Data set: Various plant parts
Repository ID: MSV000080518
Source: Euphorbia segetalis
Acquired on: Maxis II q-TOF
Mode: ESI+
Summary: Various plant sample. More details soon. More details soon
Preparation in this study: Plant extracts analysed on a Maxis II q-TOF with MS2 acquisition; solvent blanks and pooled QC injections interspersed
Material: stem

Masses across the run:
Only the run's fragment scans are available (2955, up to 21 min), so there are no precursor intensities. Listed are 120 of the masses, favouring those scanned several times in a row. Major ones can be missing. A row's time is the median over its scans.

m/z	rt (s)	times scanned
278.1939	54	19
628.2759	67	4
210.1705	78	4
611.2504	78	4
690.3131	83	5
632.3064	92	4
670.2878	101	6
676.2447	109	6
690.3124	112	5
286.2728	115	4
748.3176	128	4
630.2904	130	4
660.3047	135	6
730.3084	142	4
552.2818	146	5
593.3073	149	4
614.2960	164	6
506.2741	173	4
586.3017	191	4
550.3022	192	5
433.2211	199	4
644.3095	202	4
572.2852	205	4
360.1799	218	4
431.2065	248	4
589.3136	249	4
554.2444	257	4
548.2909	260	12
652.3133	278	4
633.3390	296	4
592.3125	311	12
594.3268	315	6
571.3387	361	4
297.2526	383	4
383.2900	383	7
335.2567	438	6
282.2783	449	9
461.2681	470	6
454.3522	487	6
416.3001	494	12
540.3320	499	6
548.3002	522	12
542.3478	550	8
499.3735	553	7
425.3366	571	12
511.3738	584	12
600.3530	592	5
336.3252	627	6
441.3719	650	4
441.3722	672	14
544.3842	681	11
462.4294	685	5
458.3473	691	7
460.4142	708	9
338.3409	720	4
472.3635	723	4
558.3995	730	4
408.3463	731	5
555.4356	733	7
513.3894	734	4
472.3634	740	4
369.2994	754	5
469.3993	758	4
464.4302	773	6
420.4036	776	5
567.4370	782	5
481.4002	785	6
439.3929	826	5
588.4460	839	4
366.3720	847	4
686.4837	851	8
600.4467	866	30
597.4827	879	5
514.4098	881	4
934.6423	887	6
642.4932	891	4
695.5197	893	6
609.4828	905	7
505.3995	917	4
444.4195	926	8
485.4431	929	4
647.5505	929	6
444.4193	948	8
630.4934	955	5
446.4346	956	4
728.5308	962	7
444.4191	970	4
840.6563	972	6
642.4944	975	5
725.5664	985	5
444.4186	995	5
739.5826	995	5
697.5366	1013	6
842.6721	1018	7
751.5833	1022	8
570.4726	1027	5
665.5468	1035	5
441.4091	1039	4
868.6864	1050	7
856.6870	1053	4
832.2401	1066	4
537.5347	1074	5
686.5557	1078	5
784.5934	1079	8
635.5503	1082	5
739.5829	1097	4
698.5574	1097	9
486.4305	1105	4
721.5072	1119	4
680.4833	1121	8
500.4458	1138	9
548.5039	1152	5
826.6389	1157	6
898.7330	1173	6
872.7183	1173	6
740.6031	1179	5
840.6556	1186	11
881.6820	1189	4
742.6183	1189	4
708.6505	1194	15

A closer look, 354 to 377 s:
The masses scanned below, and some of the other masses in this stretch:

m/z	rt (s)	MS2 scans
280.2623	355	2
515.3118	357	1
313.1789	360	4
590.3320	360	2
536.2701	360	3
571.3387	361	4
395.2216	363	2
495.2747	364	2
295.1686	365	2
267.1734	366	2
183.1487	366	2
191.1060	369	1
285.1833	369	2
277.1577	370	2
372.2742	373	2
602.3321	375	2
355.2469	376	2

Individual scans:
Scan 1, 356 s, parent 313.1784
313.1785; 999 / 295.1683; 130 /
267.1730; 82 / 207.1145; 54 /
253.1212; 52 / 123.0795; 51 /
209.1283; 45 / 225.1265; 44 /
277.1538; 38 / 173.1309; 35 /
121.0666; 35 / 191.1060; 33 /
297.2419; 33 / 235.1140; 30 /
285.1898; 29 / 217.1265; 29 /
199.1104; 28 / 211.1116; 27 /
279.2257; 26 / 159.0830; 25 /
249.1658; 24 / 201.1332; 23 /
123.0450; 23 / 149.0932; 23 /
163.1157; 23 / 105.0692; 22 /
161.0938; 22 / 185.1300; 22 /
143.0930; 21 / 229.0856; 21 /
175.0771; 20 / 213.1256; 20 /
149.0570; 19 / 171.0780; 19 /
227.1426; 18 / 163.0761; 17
Ion formula probably C20H25O3+.
Peaks: 105.0692 C8H9+; 123.0450 C7H7O2+; 123.0795 C8H11O+; 163.0761 C10H11O2+; 173.1309 C13H17+; 175.0771 C11H11O2+; 185.1300 C14H17+; 191.1060 C12H15O2+; 199.1104 C14H15O+; 207.1145 C16H15+; 211.1116 C15H15O+; 213.1256 C15H17O+; 225.1265 C16H17O+; 227.1426 C16H19O+; 229.0856 C14H13O3+; 235.1140 C17H15O+; 249.1658 C19H21+; 253.1212 C17H17O2+; 267.1730 C19H23O+; 295.1683 C20H23O2+; 313.1785 C20H25O3+ precursor

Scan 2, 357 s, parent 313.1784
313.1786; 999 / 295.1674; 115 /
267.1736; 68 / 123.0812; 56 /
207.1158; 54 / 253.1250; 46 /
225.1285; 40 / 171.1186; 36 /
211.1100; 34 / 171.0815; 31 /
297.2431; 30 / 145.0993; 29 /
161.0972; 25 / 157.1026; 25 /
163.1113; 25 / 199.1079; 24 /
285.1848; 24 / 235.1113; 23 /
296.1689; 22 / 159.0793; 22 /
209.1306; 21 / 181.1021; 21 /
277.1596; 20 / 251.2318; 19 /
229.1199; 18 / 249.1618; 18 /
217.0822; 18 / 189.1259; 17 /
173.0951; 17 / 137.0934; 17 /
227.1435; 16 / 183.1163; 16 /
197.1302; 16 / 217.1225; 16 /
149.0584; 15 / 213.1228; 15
Ion formula probably C20H25O3+.
Peaks: 123.0812 C8H11O+; 145.0993 C11H13+; 149.0584 C9H9O2+; 157.1026 C12H13+; 159.0793 C11H11O+; 161.0972 C11H13O+; 163.1113 C11H15O+; 171.0815 C12H11O+; 171.1186 C13H15+; 173.0951 C12H13O+; 181.1021 C14H13+; 183.1163 C14H15+; 189.1259 C13H17O+; 197.1302 C15H17+; 207.1158 C16H15+; 209.1306 C16H17+; 211.1100 C15H15O+; 217.1225 C14H17O2+; 225.1285 C16H17O+; 227.1435 C16H19O+; 229.1199 C15H17O2+; 235.1113 C17H15O+; 249.1618 C19H21+; 267.1736 C19H23O+; 277.1596 C20H21O+; 285.1848 C19H25O2+; 295.1674 C20H23O2+; 313.1786 C20H25O3+ precursor

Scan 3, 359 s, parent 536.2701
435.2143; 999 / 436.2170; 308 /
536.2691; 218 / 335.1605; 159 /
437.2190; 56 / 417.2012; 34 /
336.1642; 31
Tentative formulas, best first: C24H42NO12+ 0.21. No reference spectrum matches.

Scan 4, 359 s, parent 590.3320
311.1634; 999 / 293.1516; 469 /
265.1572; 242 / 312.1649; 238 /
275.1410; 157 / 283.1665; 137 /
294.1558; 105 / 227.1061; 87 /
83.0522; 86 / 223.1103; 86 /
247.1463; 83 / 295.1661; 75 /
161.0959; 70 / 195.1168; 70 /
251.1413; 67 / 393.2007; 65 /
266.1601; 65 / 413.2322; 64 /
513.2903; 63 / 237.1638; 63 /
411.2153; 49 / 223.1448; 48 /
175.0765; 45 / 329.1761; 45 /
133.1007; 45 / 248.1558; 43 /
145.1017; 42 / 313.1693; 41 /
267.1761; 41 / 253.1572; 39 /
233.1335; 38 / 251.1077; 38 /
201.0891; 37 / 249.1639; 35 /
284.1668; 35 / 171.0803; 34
Likely formula C32H44O9 ([M+NH4]+, ion C32H48NO9+). Likely class: Prenol lipids.
Peaks: 133.1007 C10H13+; 145.1017 C11H13+; 161.0959 C11H13O+; 175.0765 C11H11O2+; 195.1168 C15H15+; 223.1103 C16H15O+; 227.1061 C15H15O2+; 237.1638 C18H21+; 247.1463 C19H19+; 251.1413 C18H19O+; 265.1572 C19H21O+; 267.1761 C19H23O+; 275.1410 C20H19O+; 283.1665 C19H23O2+; 293.1516 C20H21O2+; 295.1661 C20H23O2+; 311.1634 C20H23O3+; 411.2153 C25H31O5+; 413.2322 C25H33O5+

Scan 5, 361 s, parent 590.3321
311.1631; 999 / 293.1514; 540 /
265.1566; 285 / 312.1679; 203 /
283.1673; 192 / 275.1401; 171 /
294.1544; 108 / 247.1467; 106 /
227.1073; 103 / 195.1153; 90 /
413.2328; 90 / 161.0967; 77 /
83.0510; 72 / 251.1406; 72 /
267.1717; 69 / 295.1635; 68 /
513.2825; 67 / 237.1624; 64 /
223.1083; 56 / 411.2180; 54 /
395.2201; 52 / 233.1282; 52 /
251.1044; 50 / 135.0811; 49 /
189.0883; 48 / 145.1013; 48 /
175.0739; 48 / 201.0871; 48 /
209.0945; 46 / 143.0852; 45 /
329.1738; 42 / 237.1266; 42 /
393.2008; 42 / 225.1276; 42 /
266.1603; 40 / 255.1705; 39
Likely formula C32H44O9 ([M+NH4]+, ion C32H48NO9+). Likely class: Prenol lipids.
Peaks: 135.0811 C9H11O+; 143.0852 C11H11+; 145.1013 C11H13+; 161.0967 C11H13O+; 175.0739 C11H11O2+; 195.1153 C15H15+; 209.0945 C15H13O+; 225.1276 C16H17O+; 227.1073 C15H15O2+; 237.1266 C17H17O+; 237.1624 C18H21+; 247.1467 C19H19+; 251.1044 C17H15O2+; 251.1406 C18H19O+; 265.1566 C19H21O+; 267.1717 C19H23O+; 275.1401 C20H19O+; 283.1673 C19H23O2+; 293.1514 C20H21O2+; 311.1631 C20H23O3+; 329.1738 C20H25O4+; 395.2201 C25H31O4+; 411.2180 C25H31O5+; 413.2328 C25H33O5+; 513.2825 C30H41O7+

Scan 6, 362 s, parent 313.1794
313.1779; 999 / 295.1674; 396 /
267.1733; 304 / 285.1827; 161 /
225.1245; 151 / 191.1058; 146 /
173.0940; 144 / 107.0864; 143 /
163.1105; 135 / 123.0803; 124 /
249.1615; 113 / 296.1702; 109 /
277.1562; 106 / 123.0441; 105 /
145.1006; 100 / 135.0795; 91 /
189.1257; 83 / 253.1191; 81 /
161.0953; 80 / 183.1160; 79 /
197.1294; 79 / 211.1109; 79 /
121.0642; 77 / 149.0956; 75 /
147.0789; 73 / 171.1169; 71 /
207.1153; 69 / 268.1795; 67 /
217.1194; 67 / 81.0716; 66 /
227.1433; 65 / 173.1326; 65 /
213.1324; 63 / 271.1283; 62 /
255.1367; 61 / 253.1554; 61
Ion formula probably C20H25O3+. This scan alone may not settle the call.
Peaks: 81.0716 C6H9+; 107.0864 C8H11+; 121.0642 C8H9O+; 123.0441 C7H7O2+; 123.0803 C8H11O+; 135.0795 C9H11O+; 145.1006 C11H13+; 147.0789 C10H11O+; 149.0956 C10H13O+; 161.0953 C11H13O+; 163.1105 C11H15O+; 171.1169 C13H15+; 173.0940 C12H13O+; 173.1326 C13H17+; 183.1160 C14H15+; 189.1257 C13H17O+; 191.1058 C12H15O2+; 207.1153 C16H15+; 211.1109 C15H15O+; 217.1194 C14H17O2+; 225.1245 C16H17O+; 227.1433 C16H19O+; 249.1615 C19H21+; 253.1191 C17H17O2+; 253.1554 C18H21O+; 255.1367 C17H19O2+; 267.1733 C19H23O+; 277.1562 C20H21O+; 285.1827 C19H25O2+; 295.1674 C20H23O2+; 313.1779 C20H25O3+ precursor

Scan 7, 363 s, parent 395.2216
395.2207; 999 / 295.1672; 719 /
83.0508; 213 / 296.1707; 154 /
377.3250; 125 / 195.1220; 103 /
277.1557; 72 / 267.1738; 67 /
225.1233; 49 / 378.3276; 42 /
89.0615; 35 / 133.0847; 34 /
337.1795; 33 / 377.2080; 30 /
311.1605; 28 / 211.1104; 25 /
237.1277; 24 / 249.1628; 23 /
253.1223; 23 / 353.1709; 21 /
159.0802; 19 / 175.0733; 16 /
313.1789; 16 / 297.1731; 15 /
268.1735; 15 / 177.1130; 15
Ion formula probably C25H31O4+.
Peaks: 83.0508 C5H7O+; 267.1738 C19H23O+; 277.1557 C20H21O+; 295.1672 C20H23O2+; 337.1795 C22H25O3+; 377.2080 C25H29O3+; 395.2207 C25H31O4+ precursor

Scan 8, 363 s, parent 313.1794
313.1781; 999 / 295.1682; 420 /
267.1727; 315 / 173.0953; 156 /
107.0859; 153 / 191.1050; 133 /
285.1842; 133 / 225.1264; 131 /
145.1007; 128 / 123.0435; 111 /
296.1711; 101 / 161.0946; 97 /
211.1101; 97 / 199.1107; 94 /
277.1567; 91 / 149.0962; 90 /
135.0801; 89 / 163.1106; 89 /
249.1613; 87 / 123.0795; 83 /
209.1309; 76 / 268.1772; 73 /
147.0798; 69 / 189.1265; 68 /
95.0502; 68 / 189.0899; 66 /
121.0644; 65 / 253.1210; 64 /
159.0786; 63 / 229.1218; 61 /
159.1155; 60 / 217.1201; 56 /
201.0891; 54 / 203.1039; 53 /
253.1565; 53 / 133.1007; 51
Ion formula probably C20H25O3+. This scan alone may not settle the call.
Peaks: 95.0502 C6H7O+; 107.0859 C8H11+; 121.0644 C8H9O+; 123.0435 C7H7O2+; 123.0795 C8H11O+; 133.1007 C10H13+; 135.0801 C9H11O+; 145.1007 C11H13+; 147.0798 C10H11O+; 149.0962 C10H13O+; 159.0786 C11H11O+; 159.1155 C12H15+; 161.0946 C11H13O+; 163.1106 C11H15O+; 173.0953 C12H13O+; 189.0899 C12H13O2+; 189.1265 C13H17O+; 191.1050 C12H15O2+; 199.1107 C14H15O+; 201.0891 C13H13O2+; 203.1039 C13H15O2+; 209.1309 C16H17+; 211.1101 C15H15O+; 217.1201 C14H17O2+; 225.1264 C16H17O+; 229.1218 C15H17O2+; 249.1613 C19H21+; 253.1210 C17H17O2+; 253.1565 C18H21O+; 267.1727 C19H23O+; 277.1567 C20H21O+; 285.1842 C19H25O2+; 295.1682 C20H23O2+; 313.1781 C20H25O3+ precursor

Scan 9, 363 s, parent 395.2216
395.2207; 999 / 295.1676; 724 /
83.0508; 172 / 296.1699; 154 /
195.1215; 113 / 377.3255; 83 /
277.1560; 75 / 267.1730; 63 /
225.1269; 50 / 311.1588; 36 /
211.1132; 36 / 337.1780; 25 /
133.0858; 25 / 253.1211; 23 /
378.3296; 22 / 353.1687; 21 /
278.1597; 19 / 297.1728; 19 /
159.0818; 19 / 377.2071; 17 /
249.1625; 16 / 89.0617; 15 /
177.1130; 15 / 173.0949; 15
Ion formula probably C25H31O4+.
Peaks: 83.0508 C5H7O+; 211.1132 C15H15O+; 225.1269 C16H17O+; 267.1730 C19H23O+; 277.1560 C20H21O+; 295.1676 C20H23O2+; 395.2207 C25H31O4+ precursor

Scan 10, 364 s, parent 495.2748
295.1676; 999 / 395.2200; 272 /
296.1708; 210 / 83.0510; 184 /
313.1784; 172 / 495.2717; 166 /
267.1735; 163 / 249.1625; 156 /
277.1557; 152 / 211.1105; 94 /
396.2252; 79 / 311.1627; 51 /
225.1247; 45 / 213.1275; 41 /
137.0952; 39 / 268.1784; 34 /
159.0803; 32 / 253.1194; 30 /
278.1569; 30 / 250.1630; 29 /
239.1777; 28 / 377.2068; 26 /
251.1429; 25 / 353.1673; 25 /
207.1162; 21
Ion formula probably C30H39O6+. Likely class: Prenol lipids.
Peaks: 211.1105 C15H15O+; 213.1275 C15H17O+; 225.1247 C16H17O+; 249.1625 C19H21+; 267.1735 C19H23O+; 277.1557 C20H21O+; 295.1676 C20H23O2+; 311.1627 C20H23O3+; 313.1784 C20H25O3+; 395.2200 C25H31O4+; 495.2717 C30H39O6+ precursor

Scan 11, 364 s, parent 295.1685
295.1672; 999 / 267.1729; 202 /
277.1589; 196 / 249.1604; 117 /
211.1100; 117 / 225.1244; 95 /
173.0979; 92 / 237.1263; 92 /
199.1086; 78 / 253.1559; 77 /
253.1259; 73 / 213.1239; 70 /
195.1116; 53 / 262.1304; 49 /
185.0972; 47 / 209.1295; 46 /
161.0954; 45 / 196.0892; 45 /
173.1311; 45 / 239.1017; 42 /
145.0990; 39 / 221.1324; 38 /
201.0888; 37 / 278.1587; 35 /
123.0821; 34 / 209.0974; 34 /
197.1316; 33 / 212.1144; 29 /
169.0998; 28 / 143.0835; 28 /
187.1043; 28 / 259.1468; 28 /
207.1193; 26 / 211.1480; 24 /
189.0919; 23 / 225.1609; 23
Ion formula probably C20H23O2+. This scan alone may not settle the call.
Peaks: 123.0821 C8H11O+; 143.0835 C11H11+; 145.0990 C11H13+; 161.0954 C11H13O+; 169.0998 C13H13+; 173.1311 C13H17+; 185.0972 C13H13O+; 189.0919 C12H13O2+; 197.1316 C15H17+; 201.0888 C13H13O2+; 209.0974 C15H13O+; 211.1100 C15H15O+; 211.1480 C16H19+; 221.1324 C17H17+; 225.1244 C16H17O+; 225.1609 C17H21+; 237.1263 C17H17O+; 249.1604 C19H21+; 253.1559 C18H21O+; 259.1468 C20H19+; 267.1729 C19H23O+; 277.1589 C20H21O+; 295.1672 C20H23O2+ precursor

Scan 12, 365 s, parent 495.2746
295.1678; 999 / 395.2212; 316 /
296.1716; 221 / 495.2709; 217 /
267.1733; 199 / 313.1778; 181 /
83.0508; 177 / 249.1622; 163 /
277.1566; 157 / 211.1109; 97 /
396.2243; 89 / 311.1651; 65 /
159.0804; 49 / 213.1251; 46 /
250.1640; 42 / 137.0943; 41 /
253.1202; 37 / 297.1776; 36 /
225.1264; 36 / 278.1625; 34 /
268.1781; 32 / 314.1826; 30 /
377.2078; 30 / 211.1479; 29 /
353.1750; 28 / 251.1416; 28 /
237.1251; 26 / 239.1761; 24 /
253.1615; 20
Ion formula probably C30H39O6+. Likely class: Prenol lipids.
Peaks: 83.0508 C5H7O+; 137.0943 C9H13O+; 159.0804 C11H11O+; 211.1109 C15H15O+; 213.1251 C15H17O+; 249.1622 C19H21+; 267.1733 C19H23O+; 277.1566 C20H21O+; 295.1678 C20H23O2+; 311.1651 C20H23O3+; 313.1778 C20H25O3+; 395.2212 C25H31O4+; 495.2709 C30H39O6+ precursor

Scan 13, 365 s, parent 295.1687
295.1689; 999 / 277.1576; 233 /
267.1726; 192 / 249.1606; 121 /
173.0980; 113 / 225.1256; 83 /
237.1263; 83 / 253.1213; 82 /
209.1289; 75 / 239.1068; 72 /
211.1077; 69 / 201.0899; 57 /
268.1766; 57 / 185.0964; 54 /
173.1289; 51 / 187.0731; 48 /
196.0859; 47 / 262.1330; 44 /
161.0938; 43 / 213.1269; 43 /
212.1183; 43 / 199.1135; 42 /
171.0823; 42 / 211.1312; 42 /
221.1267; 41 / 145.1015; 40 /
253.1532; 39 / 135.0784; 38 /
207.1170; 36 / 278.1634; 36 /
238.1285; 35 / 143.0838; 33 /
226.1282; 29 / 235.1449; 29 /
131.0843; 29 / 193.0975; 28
Ion formula C20H23O2+; adduct and structure open.
Peaks: 131.0843 C10H11+; 135.0784 C9H11O+; 143.0838 C11H11+; 145.1015 C11H13+; 185.0964 C13H13O+; 187.0731 C12H11O2+; 199.1135 C14H15O+; 201.0899 C13H13O2+; 207.1170 C16H15+; 213.1269 C15H17O+; 225.1256 C16H17O+; 237.1263 C17H17O+; 239.1068 C16H15O2+; 249.1606 C19H21+; 253.1213 C17H17O2+; 267.1726 C19H23O+; 277.1576 C20H21O+; 295.1689 C20H23O2+ precursor

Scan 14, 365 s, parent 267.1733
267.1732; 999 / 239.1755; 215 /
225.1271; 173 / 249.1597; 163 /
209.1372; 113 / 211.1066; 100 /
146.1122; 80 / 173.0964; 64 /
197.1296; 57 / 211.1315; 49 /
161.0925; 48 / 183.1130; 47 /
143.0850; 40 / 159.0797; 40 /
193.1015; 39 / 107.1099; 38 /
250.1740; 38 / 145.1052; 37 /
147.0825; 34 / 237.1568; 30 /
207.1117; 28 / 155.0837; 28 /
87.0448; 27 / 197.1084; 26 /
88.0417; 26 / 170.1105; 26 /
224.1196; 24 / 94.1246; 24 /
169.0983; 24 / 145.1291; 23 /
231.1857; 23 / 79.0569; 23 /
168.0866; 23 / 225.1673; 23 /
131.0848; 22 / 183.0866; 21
Ion formula probably C19H23O+. This scan alone may not settle the call.

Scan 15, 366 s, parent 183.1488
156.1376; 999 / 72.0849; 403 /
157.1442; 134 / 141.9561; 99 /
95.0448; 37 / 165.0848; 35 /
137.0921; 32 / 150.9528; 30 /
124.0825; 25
Likely formula C10H18N2O ([M+H]+, ion C10H19N2O+). This scan alone may not settle the call.
Chance of each structure: N-(1-cyano-2-methylpropyl)-3-methylbutanamide, CC(C)CC(=O)NC(C#N)C(C)C as [M+H]+ (0.07); Valrocemide, CCCC(CCC)C(=O)NCC(N)=O as [M+H-H2O]+ (0.04); N-(1-cyano-2-methylpropyl)-2,2-dimethylpropanamide, CC(C)C(C#N)NC(=O)C(C)(C)C as [M+H]+ (0.03); none of these (0.86)
Peaks: 156.1376 C9H18NO+

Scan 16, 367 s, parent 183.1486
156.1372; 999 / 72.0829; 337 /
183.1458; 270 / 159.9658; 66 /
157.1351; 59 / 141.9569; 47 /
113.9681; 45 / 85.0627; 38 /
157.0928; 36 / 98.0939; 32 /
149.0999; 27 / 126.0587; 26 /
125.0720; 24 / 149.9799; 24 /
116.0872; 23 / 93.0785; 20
Likely formula C10H18N2O ([M+H]+, ion C10H19N2O+).
Chance of each structure: N-(1-cyano-2-methylpropyl)-3-methylbutanamide, CC(C)CC(=O)NC(C#N)C(C)C as [M+H]+ (0.08); Valrocemide, CCCC(CCC)C(=O)NCC(N)=O as [M+H-H2O]+ (0.04); N-(1-cyano-2-methylpropyl)-2,2-dimethylpropanamide, CC(C)C(C#N)NC(=O)C(C)(C)C as [M+H]+ (0.04); none of these (0.84)
Peaks: 156.1372 C9H18NO+; 157.1351 C8H17N2O+

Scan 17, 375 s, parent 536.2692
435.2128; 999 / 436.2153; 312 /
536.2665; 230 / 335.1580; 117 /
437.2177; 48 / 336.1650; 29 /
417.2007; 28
Tentative formulas, best first: C24H42NO12+ 0.24. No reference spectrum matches.

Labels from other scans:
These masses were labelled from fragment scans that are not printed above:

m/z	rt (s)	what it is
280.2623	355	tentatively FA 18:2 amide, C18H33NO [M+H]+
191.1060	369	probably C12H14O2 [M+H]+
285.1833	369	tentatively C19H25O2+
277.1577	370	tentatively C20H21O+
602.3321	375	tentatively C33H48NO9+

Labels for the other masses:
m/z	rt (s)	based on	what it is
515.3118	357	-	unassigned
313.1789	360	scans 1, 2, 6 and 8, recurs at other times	tentatively C20H25O3+ (perhaps background, or a peak's tail)
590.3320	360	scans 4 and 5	probably C32H44O9 [M+NH4]+
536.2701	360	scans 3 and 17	unassigned
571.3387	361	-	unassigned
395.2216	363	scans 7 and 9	tentatively C25H31O4+
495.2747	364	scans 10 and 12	tentatively C30H39O6+
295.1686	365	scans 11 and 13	tentatively C20H23O2+
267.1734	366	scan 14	tentatively C19H23O+
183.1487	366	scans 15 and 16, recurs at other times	probably C10H18N2O [M+H]+ (perhaps background, or a peak's tail)
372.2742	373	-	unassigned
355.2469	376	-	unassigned